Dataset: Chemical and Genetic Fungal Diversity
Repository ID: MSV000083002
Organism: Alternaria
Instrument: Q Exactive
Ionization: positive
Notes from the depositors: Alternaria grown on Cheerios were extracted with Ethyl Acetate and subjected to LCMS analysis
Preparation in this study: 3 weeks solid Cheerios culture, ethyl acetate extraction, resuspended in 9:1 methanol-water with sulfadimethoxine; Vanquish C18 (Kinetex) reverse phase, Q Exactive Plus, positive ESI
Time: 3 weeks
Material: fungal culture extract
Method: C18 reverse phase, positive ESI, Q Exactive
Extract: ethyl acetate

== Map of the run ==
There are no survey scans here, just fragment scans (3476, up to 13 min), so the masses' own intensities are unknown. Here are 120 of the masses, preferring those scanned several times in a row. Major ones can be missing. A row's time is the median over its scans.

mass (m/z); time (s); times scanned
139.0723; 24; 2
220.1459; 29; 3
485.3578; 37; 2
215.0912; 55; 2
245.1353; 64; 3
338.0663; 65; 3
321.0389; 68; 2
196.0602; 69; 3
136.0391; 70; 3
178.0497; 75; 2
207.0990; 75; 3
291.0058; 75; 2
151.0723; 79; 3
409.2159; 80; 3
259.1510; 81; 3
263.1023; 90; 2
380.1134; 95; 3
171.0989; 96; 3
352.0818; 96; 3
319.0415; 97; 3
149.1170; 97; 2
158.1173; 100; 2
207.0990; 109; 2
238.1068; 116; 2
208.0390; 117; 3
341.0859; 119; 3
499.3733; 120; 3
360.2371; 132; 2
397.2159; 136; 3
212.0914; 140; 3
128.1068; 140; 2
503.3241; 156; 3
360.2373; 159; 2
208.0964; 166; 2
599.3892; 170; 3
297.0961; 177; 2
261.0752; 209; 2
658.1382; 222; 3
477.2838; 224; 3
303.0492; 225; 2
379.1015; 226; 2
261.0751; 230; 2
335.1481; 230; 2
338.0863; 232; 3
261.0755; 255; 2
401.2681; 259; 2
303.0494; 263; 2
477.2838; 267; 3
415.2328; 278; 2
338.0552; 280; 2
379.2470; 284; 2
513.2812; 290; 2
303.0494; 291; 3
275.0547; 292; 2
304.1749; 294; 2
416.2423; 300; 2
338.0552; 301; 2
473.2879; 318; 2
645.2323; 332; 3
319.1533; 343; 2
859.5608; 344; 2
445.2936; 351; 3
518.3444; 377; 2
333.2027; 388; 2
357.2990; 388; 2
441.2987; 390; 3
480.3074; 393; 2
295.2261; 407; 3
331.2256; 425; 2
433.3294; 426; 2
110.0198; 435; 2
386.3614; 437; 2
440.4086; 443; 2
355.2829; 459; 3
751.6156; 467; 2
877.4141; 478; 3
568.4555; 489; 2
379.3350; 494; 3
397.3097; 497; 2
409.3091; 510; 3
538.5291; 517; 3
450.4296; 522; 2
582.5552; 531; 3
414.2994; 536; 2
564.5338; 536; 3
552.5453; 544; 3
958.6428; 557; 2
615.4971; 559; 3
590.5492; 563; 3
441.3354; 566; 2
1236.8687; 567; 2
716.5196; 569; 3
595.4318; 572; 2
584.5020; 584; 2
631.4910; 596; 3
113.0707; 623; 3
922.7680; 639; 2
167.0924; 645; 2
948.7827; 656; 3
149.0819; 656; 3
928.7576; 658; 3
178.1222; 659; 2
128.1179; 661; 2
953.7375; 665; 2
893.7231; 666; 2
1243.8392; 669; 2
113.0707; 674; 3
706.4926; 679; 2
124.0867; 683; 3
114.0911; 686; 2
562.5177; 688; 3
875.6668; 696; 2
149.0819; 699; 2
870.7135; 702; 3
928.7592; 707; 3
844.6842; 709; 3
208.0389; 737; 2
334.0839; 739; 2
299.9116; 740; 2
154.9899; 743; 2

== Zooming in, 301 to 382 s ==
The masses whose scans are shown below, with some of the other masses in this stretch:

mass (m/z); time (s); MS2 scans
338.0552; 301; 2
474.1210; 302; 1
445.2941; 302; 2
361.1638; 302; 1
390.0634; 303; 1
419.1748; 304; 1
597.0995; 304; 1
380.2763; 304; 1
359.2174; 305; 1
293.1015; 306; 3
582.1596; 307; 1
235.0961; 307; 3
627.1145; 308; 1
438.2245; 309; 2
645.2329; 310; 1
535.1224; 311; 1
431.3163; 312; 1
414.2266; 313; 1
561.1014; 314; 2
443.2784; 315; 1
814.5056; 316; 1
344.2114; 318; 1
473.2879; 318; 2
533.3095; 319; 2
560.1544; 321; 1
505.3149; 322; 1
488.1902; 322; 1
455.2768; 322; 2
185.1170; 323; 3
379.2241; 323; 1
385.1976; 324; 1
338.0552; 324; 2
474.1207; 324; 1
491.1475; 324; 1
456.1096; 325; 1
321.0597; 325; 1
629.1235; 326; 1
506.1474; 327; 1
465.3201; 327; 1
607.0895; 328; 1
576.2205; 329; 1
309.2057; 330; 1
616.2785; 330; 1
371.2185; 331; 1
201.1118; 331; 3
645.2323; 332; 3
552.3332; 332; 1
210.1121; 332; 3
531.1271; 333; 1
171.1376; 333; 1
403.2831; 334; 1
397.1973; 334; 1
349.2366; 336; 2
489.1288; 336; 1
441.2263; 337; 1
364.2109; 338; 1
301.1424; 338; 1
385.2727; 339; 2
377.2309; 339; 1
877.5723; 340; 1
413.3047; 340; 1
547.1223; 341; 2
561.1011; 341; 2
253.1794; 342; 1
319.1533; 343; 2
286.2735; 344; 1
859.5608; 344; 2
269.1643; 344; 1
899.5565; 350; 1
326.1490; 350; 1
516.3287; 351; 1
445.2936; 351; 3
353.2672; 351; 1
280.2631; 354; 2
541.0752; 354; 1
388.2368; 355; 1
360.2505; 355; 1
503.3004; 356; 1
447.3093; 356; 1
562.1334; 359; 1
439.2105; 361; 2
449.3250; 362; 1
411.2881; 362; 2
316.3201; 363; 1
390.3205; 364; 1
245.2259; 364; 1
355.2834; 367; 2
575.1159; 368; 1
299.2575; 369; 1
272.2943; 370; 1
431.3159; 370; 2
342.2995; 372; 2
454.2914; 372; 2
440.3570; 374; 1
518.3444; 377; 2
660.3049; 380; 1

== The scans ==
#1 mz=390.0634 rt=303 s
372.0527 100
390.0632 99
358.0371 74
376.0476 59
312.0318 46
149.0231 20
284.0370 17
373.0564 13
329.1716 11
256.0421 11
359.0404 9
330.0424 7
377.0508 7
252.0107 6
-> Ion C18H16NO7S+, likely [M+H]+ of C18H15NO7S; structure open. Confidence 0.81.
Fragment ions:
- 149.0231 C8H5O3+
- 256.0421 C14H10NO2S+
- 284.0370 C15H10NO3S+
- 312.0318 C16H10NO4S+
- 330.0424 C16H12NO5S+
- 358.0371 C17H12NO6S+
- 372.0527 C18H14NO6S+
- 376.0476 C17H14NO7S+
- 390.0632 C18H16NO7S+ (precursor)

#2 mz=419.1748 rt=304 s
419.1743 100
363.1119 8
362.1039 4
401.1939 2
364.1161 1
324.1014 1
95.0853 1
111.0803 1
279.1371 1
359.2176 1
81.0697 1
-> Mass differences fit C4H8 to 363.1119. Fragments with one fitting formula: 111.0803 C7H11O+, 95.0853 C7H11+, 81.0697 C6H9+. No formula scored well. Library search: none.

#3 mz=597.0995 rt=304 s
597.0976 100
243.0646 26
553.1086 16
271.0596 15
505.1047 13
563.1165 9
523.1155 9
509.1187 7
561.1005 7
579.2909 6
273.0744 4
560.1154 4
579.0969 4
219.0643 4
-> Ion C30H22NaO12+, likely [M+Na]+ of C30H22O12; structure open. This ion alone may not settle the call. Confidence 0.78.
Fragment ions:
- 219.0643 C12H11O4+
- 243.0646 C14H11O4+
- 271.0596 C15H11O5+
- 273.0744 C15H13O5+
- 509.1187 C28H22NaO8+
- 553.1086 C29H22NaO10+
- 597.0976 C30H22NaO12+ (precursor)

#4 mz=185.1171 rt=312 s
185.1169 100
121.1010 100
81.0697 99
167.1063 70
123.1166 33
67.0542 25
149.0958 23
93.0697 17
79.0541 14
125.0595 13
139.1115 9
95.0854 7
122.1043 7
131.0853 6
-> Ion C10H17O3+, likely [M+H]+ of C10H16O3; structure open. Confidence 0.94.
Fragment ions:
- 67.0542 C5H7+
- 79.0541 C6H7+
- 81.0697 C6H9+
- 93.0697 C7H9+
- 95.0854 C7H11+
- 121.1010 C9H13+
- 123.1166 C9H15+
- 125.0595 C7H9O2+
- 131.0853 C10H11+
- 139.1115 C9H15O+
- 149.0958 C10H13O+
- 167.1063 C10H15O2+
- 185.1169 C10H17O3+ (precursor)

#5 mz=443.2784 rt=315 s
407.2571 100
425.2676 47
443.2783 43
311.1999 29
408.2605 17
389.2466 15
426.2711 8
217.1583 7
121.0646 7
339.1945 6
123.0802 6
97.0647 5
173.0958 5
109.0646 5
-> Ion formula C27H39O5+; adduct and structure open. Confidence 1.00.
Fragment ions:
- 97.0647 C6H9O+
- 109.0646 C7H9O+
- 121.0646 C8H9O+
- 123.0802 C8H11O+
- 173.0958 C12H13O+
- 217.1583 C15H21O+
- 311.1999 C21H27O2+
- 339.1945 C22H27O3+
- 389.2466 C27H33O2+
- 407.2571 C27H35O3+
- 425.2676 C27H37O4+
- 443.2783 C27H39O5+ (precursor)

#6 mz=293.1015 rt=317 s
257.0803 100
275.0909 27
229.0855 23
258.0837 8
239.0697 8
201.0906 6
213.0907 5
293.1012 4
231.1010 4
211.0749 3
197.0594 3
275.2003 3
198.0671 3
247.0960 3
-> Neutral formula C15H16O6 ([M+H]+); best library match Altenuene, SMILES COc1cc(O)c2c(c1)C1=CC(O)C(O)CC1(C)OC2=O. Belongs to Organoheterocyclic compounds / Benzopyrans.
Fragment ions:
- 197.0594 C13H9O2+
- 201.0906 C13H13O2+
- 211.0749 C14H11O2+
- 213.0907 C14H13O2+
- 229.0855 C14H13O3+
- 231.1010 C14H15O3+
- 239.0697 C15H11O3+
- 247.0960 C14H15O4+
- 257.0803 C15H13O4+
- 275.0909 C15H15O5+
- 293.1012 C15H17O6+ (precursor)

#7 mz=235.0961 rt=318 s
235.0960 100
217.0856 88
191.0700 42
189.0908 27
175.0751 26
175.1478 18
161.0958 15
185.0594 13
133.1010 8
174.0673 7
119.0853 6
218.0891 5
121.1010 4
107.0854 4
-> Ion C13H15O4+, likely [M+H]+ of C13H14O4; structure open. Confidence 0.83.
Fragment ions:
- 107.0854 C8H11+
- 119.0853 C9H11+
- 121.1010 C9H13+
- 133.1010 C10H13+
- 161.0958 C11H13O+
- 175.0751 C11H11O2+
- 185.0594 C12H9O2+
- 189.0908 C12H13O2+
- 191.0700 C11H11O3+
- 217.0856 C13H13O3+
- 235.0960 C13H15O4+ (precursor)

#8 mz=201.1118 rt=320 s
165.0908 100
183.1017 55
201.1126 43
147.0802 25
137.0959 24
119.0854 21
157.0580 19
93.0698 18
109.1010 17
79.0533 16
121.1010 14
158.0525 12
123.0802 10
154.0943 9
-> Ion formula C10H17O4+; adduct and structure open. Confidence 1.00.
Fragment ions:
- 79.0533 C6H7+
- 93.0698 C7H9+
- 109.1010 C8H13+
- 119.0854 C9H11+
- 121.1010 C9H13+
- 123.0802 C8H11O+
- 137.0959 C9H13O+
- 147.0802 C10H11O+
- 165.0908 C10H13O2+
- 183.1017 C10H15O3+
- 201.1126 C10H17O4+ (precursor)

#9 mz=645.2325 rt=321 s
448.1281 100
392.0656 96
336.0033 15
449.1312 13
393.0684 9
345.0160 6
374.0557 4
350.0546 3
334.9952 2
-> Best ion formula, uncertain: C33H39O13+. What was isolated is the M+2 isotope of that ion.

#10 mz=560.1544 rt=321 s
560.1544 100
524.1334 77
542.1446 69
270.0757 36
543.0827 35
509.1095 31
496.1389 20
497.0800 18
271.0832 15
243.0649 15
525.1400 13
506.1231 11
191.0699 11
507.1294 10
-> [M+H]+ of C30H25NO10; a weak lead is COc1cc(O)c2c(c1)C1=CC3=Nc4cc(C)c(-c5cc(OC)cc(O)c5C(=O)O)cc4OC3(O)CC1(C)OC2=O or something close to it. Confidence 0.51. Class: Benzoxazines.
Fragment ions:
- 191.0699 C11H11O3+
- 243.0649 C14H11O4+
- 270.0757 C15H12NO4+
- 271.0832 C15H13NO4+•
- 496.1389 C29H22NO7+
- 506.1231 C30H20NO7+
- 507.1294 C30H21NO7+•
- 509.1095 C29H19NO8+•
- 524.1334 C30H22NO8+
- 525.1400 C30H23NO8+•
- 542.1446 C30H24NO9+
- 560.1544 C30H26NO10+ (precursor)
Ranked candidates for C30H25NO10 [M+H]+:
- COc1cc(O)c2c(c1)C1=CC3=Nc4cc(C)c(-c5cc(OC)cc(O)c5C(=O)O)cc4OC3(O)CC1(C)OC2=O: 0.41
- not listed: 0.59

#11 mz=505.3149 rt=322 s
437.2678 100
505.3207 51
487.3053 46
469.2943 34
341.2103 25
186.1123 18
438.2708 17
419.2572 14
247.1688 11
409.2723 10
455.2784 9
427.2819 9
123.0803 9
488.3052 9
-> Mass differences fit H2O to 487.3053, 2 H2O to 469.2943. Fragments with one fitting formula: 123.0803 C8H11O+. Tentative formulas, best first: C30H41N4O3+, score 0.11. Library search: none.

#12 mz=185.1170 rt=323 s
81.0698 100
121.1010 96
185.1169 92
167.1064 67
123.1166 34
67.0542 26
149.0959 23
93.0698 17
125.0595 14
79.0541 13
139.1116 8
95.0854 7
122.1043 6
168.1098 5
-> Ion C10H17O3+, likely [M+H]+ of C10H16O3; structure open. Confidence 0.94.
Fragment ions:
- 67.0542 C5H7+
- 79.0541 C6H7+
- 81.0698 C6H9+
- 93.0698 C7H9+
- 95.0854 C7H11+
- 121.1010 C9H13+
- 123.1166 C9H15+
- 125.0595 C7H9O2+
- 139.1116 C9H15O+
- 149.0959 C10H13O+
- 167.1064 C10H15O2+
- 185.1169 C10H17O3+ (precursor)

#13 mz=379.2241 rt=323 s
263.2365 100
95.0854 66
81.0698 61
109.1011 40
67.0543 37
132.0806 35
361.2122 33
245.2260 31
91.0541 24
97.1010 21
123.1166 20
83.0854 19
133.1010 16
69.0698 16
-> Fragments with one fitting formula: 133.1010 C10H13+, 132.0806 C9H10N+, 123.1166 C9H15+, 109.1011 C8H13+, 97.1010 C7H13+, 95.0854 C7H11+, 91.0541 C7H7+, 83.0854 C6H11+, 81.0698 C6H9+, 69.0698 C5H9+, 67.0543 C5H7+. No formula scored well. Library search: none.

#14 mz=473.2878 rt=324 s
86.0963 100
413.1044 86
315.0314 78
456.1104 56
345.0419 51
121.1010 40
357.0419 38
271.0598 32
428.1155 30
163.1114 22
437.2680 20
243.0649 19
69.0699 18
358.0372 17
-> Mass differences fit 2 H2O to 437.2680. Fragments with one fitting formula: 163.1114 C11H15O+, 121.1010 C9H13+, 86.0963 C5H12N+, 69.0699 C5H9+. No formula scored well. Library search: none.

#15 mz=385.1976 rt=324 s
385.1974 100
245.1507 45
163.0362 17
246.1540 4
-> Ion C21H30NaO5+, likely [M+Na]+ of C21H30O5; structure open. Confidence 0.72.
Fragment ions:
- 163.0362 C7H8NaO3+
- 245.1507 C14H22NaO2+
- 385.1974 C21H30NaO5+ (precursor)
Ranked candidates for C21H30O5 [M+Na]+:
- Talarolutin A, CC1CC(=O)C2=C(O1)OC1(C)CCC3C(C)(C)C(O)CC(=O)C3(C)C1C2: 0.06
- CC1CC(=O)C2=C(O1)OC1(C)CCC3(O)C(C)(C)CCC(=O)C3(C)C1C2: 0.04
- not listed: 0.90

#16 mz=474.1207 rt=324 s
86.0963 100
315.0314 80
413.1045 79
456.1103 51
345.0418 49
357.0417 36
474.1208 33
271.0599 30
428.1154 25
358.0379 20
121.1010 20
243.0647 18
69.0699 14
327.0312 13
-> Mass differences fit H2O to 456.1103, CH2O2 to 428.1154. Tentative formulas, best first: C23H24NO8S+, score 0.62; C26H21ClN3O4+, score 0.35. Assuming C23H24NO8S+: peaks explained: 456.1103 C23H22NO7S+, 428.1154 C22H22NO6S+, 413.1045 C22H21O6S+, 358.0379 C17H12NO6S+, 357.0417 C18H13O6S+, 345.0418 C17H13O6S+, 327.0312 C17H11O5S+, 315.0314 C16H11O5S+, 271.0599 C15H11O5+, 243.0647 C14H11O4+, 121.1010 C9H13+, 86.0963 C5H12N+, 69.0699 C5H9+. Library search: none.

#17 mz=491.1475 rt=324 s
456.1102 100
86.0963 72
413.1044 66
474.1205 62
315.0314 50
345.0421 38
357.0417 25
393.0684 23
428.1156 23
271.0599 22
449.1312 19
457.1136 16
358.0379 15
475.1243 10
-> Likely metal adduct ion. Confidence 0.55.

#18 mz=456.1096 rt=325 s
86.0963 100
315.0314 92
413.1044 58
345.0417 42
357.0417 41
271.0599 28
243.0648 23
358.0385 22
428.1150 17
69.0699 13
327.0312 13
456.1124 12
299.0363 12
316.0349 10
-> Mass differences fit CO to 428.1150, HNCO to 413.1044. Tentative formulas, best first: C23H22NO7S+, score 0.71. Assuming C23H22NO7S+: peaks explained: 428.1150 C22H22NO6S+, 413.1044 C22H21O6S+, 358.0385 C17H12NO6S+, 357.0417 C18H13O6S+, 345.0417 C17H13O6S+, 327.0312 C17H11O5S+, 315.0314 C16H11O5S+, 299.0363 C16H11O4S+, 271.0599 C15H11O5+, 243.0648 C14H11O4+, 86.0963 C5H12N+, 69.0699 C5H9+. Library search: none.

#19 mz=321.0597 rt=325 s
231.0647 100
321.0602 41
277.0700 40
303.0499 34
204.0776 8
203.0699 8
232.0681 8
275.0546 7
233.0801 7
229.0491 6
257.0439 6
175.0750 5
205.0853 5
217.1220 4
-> [M+H]+ of C15H12O8; a weak lead is alternarian acid, COc1cc(O)c(C(=O)O)c(-c2c(C)cc(C(=O)O)oc2=O)c1 or something close to it. Confidence 0.55.
Fragment ions:
- 175.0750 C11H11O2+
- 203.0699 C12H11O3+
- 205.0853 C12H13O3+
- 229.0491 C13H9O4+
- 231.0647 C13H11O4+
- 233.0801 C13H13O4+
- 257.0439 C14H9O5+
- 275.0546 C14H11O6+
- 277.0700 C14H13O6+
- 303.0499 C15H11O7+
- 321.0602 C15H13O8+ (precursor)
Ranked candidates for C15H12O8 [M+H]+:
- alternarian acid, COc1cc(O)c(C(=O)O)c(-c2c(C)cc(C(=O)O)oc2=O)c1: 0.10
- Alternatain B, COc1cc(O)c(C(=O)O)c(-c2cc(=O)oc(C(=O)O)c2C)c1: 0.05
- not listed: 0.85

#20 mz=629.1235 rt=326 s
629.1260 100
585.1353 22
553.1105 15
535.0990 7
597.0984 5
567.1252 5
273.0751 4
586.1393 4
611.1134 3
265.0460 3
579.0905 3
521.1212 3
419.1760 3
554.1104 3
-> Ion C31H26NaO13+, likely [M+Na]+ of C31H26O13; structure open. Confidence 0.76.
Fragment ions:
- 265.0460 C14H10NaO4+
- 273.0751 C15H13O5+
- 521.1212 C29H22NaO8+
- 535.0990 C29H20NaO9+
- 567.1252 C30H24NaO10+
- 585.1353 C30H26NaO11+
- 597.0984 C30H22NaO12+
- 611.1134 C31H24NaO12+
- 629.1260 C31H26NaO13+ (precursor)

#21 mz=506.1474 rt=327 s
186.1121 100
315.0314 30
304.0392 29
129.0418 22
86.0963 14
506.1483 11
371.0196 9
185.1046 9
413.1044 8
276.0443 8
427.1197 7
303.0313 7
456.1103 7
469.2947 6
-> Fragments with one fitting formula: 86.0963 C5H12N+. Tentative formulas, best first: C18H29NNaO14+, score 0.44; C24H28NO9S+, score 0.21. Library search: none.

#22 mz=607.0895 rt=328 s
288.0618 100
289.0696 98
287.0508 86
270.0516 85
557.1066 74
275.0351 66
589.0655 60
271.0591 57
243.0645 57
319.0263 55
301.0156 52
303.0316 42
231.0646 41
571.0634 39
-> Best ion formula, uncertain: C30H23O12S+. Confidence 0.59.
Fragment ions:
- 231.0646 C13H11O4+
- 243.0645 C14H11O4+
- 270.0516 C15H10O5+•
- 271.0591 C15H11O5+
- 288.0618 C15H12O6+•
- 289.0696 C15H13O6+
- 301.0156 C15H9O5S+
- 303.0316 C15H11O5S+
- 319.0263 C15H11O6S+
- 557.1066 C30H21O11+

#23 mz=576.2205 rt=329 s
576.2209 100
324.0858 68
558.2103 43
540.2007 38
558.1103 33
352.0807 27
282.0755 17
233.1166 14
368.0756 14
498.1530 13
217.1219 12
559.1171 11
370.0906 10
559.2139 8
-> Ion C32H34NO9+, likely [M+H]+ of C32H33NO9; structure open. Confidence 0.73.
Fragment ions:
- 217.1219 C14H17O2+
- 233.1166 C14H17O3+
- 282.0755 C16H12NO4+
- 324.0858 C18H14NO5+
- 352.0807 C19H14NO6+
- 368.0756 C19H14NO7+
- 370.0906 C19H16NO7+
- 498.1530 C29H24NO7+
- 540.2007 C32H30NO7+
- 558.2103 C32H32NO8+
- 576.2209 C32H34NO9+ (precursor)

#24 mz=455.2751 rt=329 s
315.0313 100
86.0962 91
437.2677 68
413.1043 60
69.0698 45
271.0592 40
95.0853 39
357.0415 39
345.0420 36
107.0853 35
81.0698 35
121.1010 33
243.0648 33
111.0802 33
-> Fragments with one fitting formula: 121.1010 C9H13+, 111.0802 C7H11O+, 107.0853 C8H11+, 95.0853 C7H11+, 86.0962 C5H12N+, 81.0698 C6H9+, 69.0698 C5H9+. No formula scored well. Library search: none.

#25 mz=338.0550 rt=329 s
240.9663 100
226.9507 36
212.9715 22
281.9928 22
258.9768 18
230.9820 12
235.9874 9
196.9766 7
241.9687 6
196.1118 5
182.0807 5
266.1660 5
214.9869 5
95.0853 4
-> Likely inorganic or metal-containing ion. Confidence 0.80.

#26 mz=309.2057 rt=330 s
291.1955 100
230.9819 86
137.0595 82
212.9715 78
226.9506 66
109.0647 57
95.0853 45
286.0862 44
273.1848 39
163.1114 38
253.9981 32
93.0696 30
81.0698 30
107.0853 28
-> Tentatively the lipid FA 18:4;O2 (C18H28O4, [M+H]+). Confidence 0.54.
Fragment ions:
- 81.0698 C6H9+
- 93.0696 C7H9+
- 95.0853 C7H11+
- 107.0853 C8H11+
- 109.0647 C7H9O+
- 137.0595 C8H9O2+
- 163.1114 C11H15O+
- 273.1848 C18H25O2+
- 291.1955 C18H27O3+

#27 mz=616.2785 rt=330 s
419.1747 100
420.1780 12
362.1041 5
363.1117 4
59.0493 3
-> Tentative formulas, best first: C25H46NO16+, score 0.18. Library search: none.

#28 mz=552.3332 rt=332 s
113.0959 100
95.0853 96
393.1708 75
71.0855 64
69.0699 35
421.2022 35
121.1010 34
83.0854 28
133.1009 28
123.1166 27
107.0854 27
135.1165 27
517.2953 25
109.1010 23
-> Mass differences fit H2O + NH3 to 517.2953. Fragments with one fitting formula: 135.1165 C10H15+, 133.1009 C10H13+, 123.1166 C9H15+, 121.1010 C9H13+, 113.0959 C7H13O+, 109.1010 C8H13+, 107.0854 C8H11+, 95.0853 C7H11+, 83.0854 C6H11+, 71.0855 C5H11+, 69.0699 C5H9+. No formula scored well. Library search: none.

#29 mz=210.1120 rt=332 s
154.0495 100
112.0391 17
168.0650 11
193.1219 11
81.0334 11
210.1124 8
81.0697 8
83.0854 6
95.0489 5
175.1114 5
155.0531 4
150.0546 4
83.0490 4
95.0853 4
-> Ion C11H16NO3+, likely [M+H]+ of C11H15NO3; structure open. Confidence 0.87.
Fragment ions:
- 81.0334 C5H5O+
- 81.0697 C6H9+
- 83.0854 C6H11+
- 95.0489 C6H7O+
- 112.0391 C5H6NO2+
- 150.0546 C8H8NO2+
- 154.0495 C7H8NO3+
- 168.0650 C8H10NO3+
- 210.1124 C11H16NO3+ (precursor)

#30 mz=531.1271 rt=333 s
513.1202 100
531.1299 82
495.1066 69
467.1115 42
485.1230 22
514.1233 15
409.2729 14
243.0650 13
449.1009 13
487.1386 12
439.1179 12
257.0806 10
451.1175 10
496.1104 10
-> Ion C29H23O10+, likely [M+H]+ of C29H22O10; structure open. Confidence 0.98.
Fragment ions:
- 243.0650 C14H11O4+
- 257.0806 C15H13O4+
- 439.1179 C27H19O6+
- 449.1009 C28H17O6+
- 451.1175 C28H19O6+
- 467.1115 C28H19O7+
- 485.1230 C28H21O8+
- 487.1386 C28H23O8+
- 495.1066 C29H19O8+
- 531.1299 C29H23O10+ (precursor)

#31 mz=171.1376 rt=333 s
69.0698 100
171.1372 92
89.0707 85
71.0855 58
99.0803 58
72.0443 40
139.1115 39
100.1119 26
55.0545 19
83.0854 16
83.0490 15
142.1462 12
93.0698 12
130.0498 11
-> Ion C10H19O2+, likely [M+H]+ of C10H18O2; structure open. Confidence 0.78.
Fragment ions:
- 55.0545 C4H7+
- 69.0698 C5H9+
- 71.0855 C5H11+
- 83.0490 C5H7O+
- 83.0854 C6H11+
- 93.0698 C7H9+
- 99.0803 C6H11O+
- 139.1115 C9H15O+
- 171.1372 C10H19O2+ (precursor)

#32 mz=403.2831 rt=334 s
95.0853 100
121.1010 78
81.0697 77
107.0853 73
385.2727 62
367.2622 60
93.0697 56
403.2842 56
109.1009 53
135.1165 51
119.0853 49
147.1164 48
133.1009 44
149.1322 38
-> Tentatively terpestacin, CC1=CCC2(C)C(=O)C(O)=C(C(C)CO)C2CC=C(C)C(O)CCC(C)=CCC1 (C25H38O4, [M+H]+). Confidence 0.51.
Fragment ions:
- 81.0697 C6H9+
- 93.0697 C7H9+
- 95.0853 C7H11+
- 107.0853 C8H11+
- 109.1009 C8H13+
- 119.0853 C9H11+
- 121.1010 C9H13+
- 133.1009 C10H13+
- 135.1165 C10H15+
- 147.1164 C11H15+
- 149.1322 C11H17+
- 367.2622 C25H35O2+
- 385.2727 C25H37O3+
- 403.2842 C25H39O4+ (precursor)
Ranked candidates for C25H38O4 [M+H]+:
- terpestacin, CC1=CCC2(C)C(=O)C(O)=C(C(C)CO)C2CC=C(C)C(O)CCC(C)=CCC1: 0.51
- not listed: 0.49

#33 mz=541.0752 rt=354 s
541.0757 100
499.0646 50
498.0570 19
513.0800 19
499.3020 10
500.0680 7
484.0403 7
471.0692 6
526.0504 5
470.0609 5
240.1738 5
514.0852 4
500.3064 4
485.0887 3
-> Ion C29H17O11+, likely [M+H]+ of C29H16O11; structure open. Confidence 0.80.
Fragment ions:
- 471.0692 C26H15O9+
- 498.0570 C27H14O10+•
- 499.0646 C27H15O10+
- 513.0800 C28H17O10+
- 541.0757 C29H17O11+ (precursor)

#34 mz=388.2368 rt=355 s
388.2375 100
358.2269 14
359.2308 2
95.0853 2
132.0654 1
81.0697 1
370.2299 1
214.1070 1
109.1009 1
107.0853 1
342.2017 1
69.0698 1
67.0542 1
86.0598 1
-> Mass differences fit CH2O to 358.2269. Fragments with one fitting formula: 132.0654 C5H10NO3+, 109.1009 C8H13+, 107.0853 C8H11+, 95.0853 C7H11+, 81.0697 C6H9+. Tentative formulas, best first: C25H30N3O+, score 0.20. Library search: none.

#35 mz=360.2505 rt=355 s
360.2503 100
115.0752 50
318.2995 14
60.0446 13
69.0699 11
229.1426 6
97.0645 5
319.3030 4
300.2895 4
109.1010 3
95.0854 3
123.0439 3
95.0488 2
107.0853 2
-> Best ion formula, uncertain: C20H35NNaO3+. This ion alone may not settle the call. Confidence 0.71.
Fragment ions:
- 60.0446 C2H6NO+
- 69.0699 C5H9+
- 95.0488 C6H7O+
- 95.0854 C7H11+
- 97.0645 C6H9O+
- 107.0853 C8H11+
- 109.1010 C8H13+
- 115.0752 C6H11O2+
- 123.0439 C7H7O2+
- 229.1426 C13H20NNaO+•
- 360.2503 C20H35NNaO3+ (precursor)

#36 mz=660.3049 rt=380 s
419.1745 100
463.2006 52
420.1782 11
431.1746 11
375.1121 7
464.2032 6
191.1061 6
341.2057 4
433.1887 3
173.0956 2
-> No formula scored well. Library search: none.

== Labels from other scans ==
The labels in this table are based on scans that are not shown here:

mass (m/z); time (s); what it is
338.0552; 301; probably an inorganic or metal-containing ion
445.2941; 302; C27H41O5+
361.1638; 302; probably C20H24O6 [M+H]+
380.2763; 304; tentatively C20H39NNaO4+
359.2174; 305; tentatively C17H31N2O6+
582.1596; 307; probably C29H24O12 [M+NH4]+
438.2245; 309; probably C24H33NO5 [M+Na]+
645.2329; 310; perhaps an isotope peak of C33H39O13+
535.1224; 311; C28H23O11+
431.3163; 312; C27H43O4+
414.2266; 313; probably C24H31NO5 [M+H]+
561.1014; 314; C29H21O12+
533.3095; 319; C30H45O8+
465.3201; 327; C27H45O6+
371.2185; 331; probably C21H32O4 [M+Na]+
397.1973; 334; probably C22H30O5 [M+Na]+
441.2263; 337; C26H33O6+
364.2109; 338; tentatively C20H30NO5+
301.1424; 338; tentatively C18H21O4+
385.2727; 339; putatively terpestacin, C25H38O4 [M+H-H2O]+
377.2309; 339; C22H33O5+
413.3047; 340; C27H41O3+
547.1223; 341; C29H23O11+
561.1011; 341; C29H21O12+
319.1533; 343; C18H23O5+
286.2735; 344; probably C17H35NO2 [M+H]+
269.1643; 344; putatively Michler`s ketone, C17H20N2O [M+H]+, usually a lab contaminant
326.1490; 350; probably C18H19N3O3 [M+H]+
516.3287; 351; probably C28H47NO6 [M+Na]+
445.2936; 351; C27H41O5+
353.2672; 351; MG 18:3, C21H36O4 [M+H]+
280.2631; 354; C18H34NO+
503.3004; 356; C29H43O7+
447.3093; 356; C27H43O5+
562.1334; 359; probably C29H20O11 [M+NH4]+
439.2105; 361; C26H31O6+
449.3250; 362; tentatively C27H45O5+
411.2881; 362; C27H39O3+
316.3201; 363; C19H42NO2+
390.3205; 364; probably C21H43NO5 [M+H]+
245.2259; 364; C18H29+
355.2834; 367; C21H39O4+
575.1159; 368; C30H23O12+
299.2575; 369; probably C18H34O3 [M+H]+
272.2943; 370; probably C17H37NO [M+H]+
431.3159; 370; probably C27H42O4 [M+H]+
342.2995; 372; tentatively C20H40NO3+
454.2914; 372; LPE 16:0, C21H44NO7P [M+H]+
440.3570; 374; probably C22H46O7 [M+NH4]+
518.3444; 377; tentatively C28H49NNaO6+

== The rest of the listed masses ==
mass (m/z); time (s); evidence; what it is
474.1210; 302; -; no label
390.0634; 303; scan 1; probably C18H15NO7S [M+H]+
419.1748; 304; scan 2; no label
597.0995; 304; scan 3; probably C30H22O12 [M+Na]+
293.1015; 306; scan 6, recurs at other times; putatively Altenuene, C15H16O6 [M+H]+ (perhaps background, or a peak's tail)
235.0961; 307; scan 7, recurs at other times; probably C13H14O4 [M+H]+ (perhaps background, or a peak's tail)
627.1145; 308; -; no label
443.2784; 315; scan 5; C27H39O5+
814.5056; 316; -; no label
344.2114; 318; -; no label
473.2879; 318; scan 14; no label
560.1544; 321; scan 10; tentatively COc1cc(O)c2c(c1)C1=CC3=Nc4cc(C)c(-c5cc(OC)cc(O)c5C(=O)O)cc4OC3(O)CC1(C)OC2=O or an isomer, C30H25NO10 [M+H]+
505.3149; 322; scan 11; no label
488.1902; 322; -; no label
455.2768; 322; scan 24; no label
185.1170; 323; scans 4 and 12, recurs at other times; probably C10H16O3 [M+H]+ (perhaps background, or a peak's tail)
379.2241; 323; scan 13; no label
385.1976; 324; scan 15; probably C21H30O5 [M+Na]+
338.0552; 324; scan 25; probably an inorganic or metal-containing ion
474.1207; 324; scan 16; no label
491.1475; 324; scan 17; probably a metal adduct ion
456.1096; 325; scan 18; no label
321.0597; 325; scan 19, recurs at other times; tentatively alternarian acid or an isomer, C15H12O8 [M+H]+ (perhaps background, or a peak's tail)
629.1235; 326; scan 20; probably C31H26O13 [M+Na]+
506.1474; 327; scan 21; no label
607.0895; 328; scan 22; tentatively C30H23O12S+
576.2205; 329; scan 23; probably C32H33NO9 [M+H]+
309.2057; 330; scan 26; tentatively FA 18:4;O2, C18H28O4 [M+H]+
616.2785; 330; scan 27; no label
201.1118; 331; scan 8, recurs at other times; C10H17O4+ (perhaps background, or a peak's tail)
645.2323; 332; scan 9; perhaps an isotope peak of C33H39O13+
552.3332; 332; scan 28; no label
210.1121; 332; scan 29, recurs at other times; probably C11H15NO3 [M+H]+ (perhaps background, or a peak's tail)
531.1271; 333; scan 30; probably C29H22O10 [M+H]+
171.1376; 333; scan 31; probably C10H18O2 [M+H]+
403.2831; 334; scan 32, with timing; probably [M+H]+ of the molecule that gives 385.2727 (putatively terpestacin)
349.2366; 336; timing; probably [M+H]+ of the molecule that gives 371.2185 (C21H32O4)
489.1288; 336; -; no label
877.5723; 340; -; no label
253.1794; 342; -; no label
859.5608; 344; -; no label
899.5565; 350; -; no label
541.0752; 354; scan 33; probably C29H16O11 [M+H]+
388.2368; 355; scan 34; no label
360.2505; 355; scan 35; tentatively C20H35NNaO3+
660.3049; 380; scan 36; no label

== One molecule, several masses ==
- At 331 s, 2 masses probably come from one molecule, C21H32O4: 371.2185 [M+Na]+ and 349.2366 [M+H]+.
- At 339 s, 2 masses probably come from one molecule, putatively terpestacin (C25H38O4): 385.2727 [M+H-H2O]+ and 403.2831 [M+H]+.